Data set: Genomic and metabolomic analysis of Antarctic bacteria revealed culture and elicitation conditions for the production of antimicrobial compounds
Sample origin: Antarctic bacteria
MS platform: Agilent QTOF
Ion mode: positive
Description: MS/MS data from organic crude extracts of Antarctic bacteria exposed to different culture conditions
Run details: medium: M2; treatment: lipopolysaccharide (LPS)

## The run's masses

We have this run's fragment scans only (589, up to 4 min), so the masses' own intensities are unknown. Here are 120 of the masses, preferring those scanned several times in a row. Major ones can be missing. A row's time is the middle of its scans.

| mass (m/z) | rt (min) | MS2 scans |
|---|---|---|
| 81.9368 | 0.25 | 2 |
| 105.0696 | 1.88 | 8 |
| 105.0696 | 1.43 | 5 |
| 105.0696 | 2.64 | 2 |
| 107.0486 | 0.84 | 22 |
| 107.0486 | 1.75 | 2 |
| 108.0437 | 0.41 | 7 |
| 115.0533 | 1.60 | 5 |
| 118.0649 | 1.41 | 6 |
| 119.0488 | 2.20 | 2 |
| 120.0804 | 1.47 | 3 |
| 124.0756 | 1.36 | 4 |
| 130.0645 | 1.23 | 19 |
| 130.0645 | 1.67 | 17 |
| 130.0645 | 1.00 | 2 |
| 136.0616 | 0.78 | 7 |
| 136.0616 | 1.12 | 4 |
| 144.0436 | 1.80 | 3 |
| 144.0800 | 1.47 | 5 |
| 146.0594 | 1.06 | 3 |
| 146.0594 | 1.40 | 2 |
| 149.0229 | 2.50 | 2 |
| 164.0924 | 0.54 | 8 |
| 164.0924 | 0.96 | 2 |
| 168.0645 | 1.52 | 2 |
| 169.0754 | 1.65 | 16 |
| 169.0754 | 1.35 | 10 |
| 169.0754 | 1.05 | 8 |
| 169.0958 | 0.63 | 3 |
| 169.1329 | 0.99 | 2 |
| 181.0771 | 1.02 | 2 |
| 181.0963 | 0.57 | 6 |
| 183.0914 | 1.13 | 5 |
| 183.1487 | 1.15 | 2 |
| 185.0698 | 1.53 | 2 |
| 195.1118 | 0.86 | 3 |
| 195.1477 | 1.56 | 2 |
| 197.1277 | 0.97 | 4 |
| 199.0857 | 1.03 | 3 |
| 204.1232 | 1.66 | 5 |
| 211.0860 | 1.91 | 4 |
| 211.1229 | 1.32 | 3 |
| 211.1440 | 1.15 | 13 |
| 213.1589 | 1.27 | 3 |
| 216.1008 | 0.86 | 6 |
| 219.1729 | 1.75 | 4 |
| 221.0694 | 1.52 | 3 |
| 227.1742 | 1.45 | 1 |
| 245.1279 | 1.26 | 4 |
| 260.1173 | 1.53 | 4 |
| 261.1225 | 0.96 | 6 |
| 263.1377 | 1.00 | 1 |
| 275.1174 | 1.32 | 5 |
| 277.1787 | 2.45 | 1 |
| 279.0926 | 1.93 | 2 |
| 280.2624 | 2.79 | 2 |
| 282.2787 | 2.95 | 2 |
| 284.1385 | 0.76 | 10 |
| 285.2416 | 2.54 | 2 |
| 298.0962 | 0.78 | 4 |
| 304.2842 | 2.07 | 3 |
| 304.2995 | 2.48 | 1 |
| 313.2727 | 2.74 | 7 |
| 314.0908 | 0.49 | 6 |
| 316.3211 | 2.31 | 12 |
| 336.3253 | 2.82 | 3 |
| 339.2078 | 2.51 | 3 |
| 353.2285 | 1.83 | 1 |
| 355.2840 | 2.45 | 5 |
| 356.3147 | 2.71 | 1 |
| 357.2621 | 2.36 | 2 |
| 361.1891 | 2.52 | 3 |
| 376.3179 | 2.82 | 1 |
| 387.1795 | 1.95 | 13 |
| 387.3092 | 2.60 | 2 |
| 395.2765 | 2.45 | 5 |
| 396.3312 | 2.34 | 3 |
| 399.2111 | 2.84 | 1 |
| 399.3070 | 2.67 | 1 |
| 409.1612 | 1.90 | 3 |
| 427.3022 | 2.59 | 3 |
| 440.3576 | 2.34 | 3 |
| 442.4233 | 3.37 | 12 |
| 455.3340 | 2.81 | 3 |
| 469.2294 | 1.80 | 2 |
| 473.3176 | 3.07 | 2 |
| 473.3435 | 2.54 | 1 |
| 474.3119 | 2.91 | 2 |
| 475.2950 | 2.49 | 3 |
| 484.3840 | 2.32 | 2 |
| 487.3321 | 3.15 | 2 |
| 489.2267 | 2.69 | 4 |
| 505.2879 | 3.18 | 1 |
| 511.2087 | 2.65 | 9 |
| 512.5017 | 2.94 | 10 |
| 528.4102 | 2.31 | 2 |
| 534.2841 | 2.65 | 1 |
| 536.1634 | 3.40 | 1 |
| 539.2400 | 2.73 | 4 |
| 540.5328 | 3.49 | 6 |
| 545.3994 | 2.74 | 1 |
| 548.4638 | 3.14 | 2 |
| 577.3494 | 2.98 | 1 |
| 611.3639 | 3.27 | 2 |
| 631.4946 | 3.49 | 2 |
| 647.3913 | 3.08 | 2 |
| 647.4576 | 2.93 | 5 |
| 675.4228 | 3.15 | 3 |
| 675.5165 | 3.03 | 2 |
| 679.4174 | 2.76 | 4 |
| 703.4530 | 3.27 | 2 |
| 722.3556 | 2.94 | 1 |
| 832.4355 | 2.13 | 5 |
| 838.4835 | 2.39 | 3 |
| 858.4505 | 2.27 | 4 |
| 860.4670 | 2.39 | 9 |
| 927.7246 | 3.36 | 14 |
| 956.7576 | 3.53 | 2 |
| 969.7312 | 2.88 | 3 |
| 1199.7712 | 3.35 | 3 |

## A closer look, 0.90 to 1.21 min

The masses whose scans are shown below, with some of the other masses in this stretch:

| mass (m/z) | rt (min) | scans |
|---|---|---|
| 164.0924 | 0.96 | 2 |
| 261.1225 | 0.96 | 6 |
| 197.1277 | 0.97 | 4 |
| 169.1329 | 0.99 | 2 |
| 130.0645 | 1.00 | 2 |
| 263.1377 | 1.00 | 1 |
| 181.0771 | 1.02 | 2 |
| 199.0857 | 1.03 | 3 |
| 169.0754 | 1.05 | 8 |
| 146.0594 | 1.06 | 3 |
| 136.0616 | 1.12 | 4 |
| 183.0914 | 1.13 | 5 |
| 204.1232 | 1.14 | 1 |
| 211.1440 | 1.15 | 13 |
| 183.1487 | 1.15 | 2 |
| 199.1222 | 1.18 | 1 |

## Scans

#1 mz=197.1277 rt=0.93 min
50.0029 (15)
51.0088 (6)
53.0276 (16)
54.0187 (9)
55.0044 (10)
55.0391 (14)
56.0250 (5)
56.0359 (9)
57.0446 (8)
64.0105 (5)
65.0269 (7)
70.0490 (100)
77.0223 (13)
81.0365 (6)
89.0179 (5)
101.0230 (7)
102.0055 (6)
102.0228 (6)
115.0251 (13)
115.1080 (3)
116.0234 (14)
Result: Ion formula probably C10H17N2O2+. A better scan would help confirm this. Much of the strong signal is not assigned to this ion.

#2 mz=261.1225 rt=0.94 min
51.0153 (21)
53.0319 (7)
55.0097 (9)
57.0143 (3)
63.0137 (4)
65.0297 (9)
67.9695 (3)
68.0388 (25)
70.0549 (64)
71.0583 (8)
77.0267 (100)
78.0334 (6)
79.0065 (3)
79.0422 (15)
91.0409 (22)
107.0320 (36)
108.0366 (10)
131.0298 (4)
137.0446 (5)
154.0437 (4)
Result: Ion formula C14H17N2O3+; adduct and structure open. A better scan would help confirm this. Much of the strong signal is not assigned to this ion.

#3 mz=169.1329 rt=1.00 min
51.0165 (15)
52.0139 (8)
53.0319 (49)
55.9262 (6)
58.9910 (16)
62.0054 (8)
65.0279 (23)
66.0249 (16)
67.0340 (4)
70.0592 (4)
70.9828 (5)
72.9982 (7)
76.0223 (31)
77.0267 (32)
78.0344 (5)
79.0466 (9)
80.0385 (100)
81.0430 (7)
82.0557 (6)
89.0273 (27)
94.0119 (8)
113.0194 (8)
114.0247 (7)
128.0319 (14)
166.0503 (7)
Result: Ion formula probably C9H17N2O+. This ion alone may not settle the call. Much of the strong signal is not assigned to this ion.

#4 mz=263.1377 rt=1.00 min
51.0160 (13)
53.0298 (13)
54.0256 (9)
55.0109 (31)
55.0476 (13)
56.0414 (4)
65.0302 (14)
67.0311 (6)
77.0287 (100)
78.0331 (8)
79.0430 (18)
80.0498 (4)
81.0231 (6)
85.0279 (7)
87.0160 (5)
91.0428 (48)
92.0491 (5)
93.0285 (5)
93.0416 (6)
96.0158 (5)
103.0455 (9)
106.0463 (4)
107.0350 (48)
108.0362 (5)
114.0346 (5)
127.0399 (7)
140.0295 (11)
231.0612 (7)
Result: Ion formula C14H19N2O3+; adduct and structure open. A better scan would help confirm this. Much of the strong signal is not assigned to this ion.

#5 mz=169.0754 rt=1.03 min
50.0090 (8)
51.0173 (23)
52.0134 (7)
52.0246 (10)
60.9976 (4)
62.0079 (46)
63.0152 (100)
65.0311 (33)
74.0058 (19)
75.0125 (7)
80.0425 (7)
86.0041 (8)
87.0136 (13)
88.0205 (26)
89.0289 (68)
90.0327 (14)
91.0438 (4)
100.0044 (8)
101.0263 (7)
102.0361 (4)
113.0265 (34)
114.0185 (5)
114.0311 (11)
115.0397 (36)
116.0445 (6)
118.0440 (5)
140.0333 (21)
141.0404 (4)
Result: Ion formula C11H9N2+; adduct and structure open. A better scan would help confirm this. Much of the strong signal is not assigned to this ion.

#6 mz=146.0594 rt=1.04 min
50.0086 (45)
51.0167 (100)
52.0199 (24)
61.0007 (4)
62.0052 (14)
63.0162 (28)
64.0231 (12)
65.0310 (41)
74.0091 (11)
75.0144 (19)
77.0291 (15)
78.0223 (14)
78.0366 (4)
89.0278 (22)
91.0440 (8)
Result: Ion formula C9H8NO+; adduct and structure open. Much of the strong signal is not assigned to this ion.

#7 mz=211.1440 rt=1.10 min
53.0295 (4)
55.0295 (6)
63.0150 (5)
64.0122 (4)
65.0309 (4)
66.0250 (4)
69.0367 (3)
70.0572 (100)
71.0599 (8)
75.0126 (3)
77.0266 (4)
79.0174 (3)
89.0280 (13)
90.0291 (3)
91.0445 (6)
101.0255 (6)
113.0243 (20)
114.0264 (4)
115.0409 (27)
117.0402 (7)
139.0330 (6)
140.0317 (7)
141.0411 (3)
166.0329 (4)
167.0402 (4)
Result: Ion formula probably C11H19N2O2+. A better scan would help confirm this. Much of the strong signal is not assigned to this ion.

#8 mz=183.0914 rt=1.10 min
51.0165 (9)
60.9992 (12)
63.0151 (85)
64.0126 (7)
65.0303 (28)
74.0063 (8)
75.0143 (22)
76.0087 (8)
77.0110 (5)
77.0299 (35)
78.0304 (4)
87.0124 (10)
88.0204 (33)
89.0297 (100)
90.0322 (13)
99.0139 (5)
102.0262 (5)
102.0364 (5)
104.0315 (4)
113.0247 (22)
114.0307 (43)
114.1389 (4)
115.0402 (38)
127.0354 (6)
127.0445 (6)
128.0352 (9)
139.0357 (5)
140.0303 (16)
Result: Ion formula probably C12H11N2+. A better scan would help confirm this. Much of the strong signal is not assigned to this ion.

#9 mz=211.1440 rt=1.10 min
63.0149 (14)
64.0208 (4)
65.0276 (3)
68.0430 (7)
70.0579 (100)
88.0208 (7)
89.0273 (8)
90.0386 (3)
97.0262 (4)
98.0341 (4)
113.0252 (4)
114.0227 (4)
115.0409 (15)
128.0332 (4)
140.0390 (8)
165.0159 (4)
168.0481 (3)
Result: Ion formula C11H19N2O2+; adduct and structure open. A better scan would help confirm this. Much of the strong signal is not assigned to this ion.

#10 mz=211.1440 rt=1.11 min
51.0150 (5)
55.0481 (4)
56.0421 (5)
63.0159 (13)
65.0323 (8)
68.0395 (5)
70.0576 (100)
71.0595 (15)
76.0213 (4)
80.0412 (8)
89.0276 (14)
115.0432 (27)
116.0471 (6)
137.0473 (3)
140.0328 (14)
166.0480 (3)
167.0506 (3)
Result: Ion formula probably C11H19N2O2+. A better scan would help confirm this. Much of the strong signal is not assigned to this ion.

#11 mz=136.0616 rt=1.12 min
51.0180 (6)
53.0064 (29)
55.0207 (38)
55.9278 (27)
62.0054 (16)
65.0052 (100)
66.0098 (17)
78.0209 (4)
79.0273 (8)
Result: Ion formula probably C5H6N5+. Much of the strong signal is not assigned to this ion.

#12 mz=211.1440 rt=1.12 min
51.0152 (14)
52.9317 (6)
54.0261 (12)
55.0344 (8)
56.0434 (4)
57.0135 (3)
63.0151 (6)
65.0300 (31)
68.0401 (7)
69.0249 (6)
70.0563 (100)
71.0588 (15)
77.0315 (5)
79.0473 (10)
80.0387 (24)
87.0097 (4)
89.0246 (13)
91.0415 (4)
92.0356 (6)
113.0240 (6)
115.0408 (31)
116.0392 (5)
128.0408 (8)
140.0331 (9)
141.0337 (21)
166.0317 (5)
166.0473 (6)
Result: Ion formula probably C11H19N2O2+. A better scan would help confirm this. Much of the strong signal is not assigned to this ion.

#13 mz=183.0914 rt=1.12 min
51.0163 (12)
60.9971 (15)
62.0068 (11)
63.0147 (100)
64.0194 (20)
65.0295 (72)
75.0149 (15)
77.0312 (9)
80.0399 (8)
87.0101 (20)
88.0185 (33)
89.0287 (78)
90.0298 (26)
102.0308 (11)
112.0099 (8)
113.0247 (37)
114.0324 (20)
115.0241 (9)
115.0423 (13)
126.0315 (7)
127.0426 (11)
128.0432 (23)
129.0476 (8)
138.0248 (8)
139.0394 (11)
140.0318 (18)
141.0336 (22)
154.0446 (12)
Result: Ion formula probably C12H11N2+. A better scan would help confirm this. Much of the strong signal is not assigned to this ion.

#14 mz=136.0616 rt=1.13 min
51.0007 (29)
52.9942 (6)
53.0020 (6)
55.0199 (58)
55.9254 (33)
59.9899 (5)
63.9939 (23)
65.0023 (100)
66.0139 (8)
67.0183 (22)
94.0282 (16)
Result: Ion formula probably C5H6N5+. Much of the strong signal is not assigned to this ion.

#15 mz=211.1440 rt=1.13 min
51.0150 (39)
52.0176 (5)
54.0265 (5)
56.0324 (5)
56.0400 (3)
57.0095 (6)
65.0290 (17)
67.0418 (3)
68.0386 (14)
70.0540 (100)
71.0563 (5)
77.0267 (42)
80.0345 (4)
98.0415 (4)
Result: Ion formula probably C11H19N2O2+. A better scan would help confirm this.

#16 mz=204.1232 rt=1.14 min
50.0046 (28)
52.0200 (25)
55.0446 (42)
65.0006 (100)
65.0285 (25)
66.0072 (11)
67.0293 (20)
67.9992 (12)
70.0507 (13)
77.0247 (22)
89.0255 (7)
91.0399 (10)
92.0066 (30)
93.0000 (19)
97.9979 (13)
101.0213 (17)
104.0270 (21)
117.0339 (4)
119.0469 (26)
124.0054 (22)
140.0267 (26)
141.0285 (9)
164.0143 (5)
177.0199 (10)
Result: Ion formula probably C10H14N5+. A better scan would help confirm this. Much of the strong signal is not assigned to this ion.

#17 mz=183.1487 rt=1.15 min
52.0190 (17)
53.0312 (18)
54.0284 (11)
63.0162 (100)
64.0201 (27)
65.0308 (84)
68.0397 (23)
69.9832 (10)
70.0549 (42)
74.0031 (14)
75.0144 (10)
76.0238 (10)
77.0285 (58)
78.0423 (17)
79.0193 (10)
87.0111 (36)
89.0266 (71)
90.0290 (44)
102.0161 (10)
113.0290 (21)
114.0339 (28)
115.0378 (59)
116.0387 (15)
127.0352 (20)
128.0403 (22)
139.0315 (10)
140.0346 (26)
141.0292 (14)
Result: Ion formula probably C10H19N2O+. A better scan would help confirm this. Much of the strong signal is not assigned to this ion.

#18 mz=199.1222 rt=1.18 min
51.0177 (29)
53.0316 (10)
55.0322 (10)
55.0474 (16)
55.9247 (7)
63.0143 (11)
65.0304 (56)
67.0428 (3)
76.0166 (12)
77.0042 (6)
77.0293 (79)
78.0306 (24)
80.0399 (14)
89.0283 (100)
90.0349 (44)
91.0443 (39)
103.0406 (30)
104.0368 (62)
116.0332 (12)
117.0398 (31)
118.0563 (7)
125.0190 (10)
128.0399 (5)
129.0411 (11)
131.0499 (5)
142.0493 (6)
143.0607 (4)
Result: Ion formula C13H15N2+; adduct and structure open. A better scan would help confirm this. Much of the strong signal is not assigned to this ion.

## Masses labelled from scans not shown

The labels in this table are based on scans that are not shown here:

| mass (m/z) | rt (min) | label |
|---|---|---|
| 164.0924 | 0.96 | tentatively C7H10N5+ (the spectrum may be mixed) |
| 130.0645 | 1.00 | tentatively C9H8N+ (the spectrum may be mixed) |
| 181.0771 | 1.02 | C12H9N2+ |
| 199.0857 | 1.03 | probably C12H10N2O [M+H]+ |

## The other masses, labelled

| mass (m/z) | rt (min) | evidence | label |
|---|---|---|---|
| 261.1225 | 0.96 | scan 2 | probably C14H17N2O3+ (the spectrum may be mixed) |
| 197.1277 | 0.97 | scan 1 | tentatively C10H17N2O2+ (the spectrum may be mixed) |
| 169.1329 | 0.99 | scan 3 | tentatively C9H17N2O+ (the spectrum may be mixed) |
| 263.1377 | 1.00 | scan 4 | probably C14H19N2O3+ (the spectrum may be mixed) |
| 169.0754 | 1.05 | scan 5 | probably C11H9N2+ (the spectrum may be mixed) |
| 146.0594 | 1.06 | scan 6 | probably C9H8NO+ (the spectrum may be mixed) |
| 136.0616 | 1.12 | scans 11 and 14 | tentatively C5H6N5+ (the spectrum may be mixed) |
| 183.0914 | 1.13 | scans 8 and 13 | tentatively C12H11N2+ (the spectrum may be mixed) |
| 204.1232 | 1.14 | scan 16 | tentatively C10H14N5+ (the spectrum may be mixed) |
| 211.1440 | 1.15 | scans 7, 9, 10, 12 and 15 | tentatively C11H19N2O2+ (the spectrum may be mixed) |
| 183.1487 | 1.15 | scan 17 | tentatively C10H19N2O+ (the spectrum may be mixed) |
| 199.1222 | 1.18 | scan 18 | probably C13H15N2+ (the spectrum may be mixed) |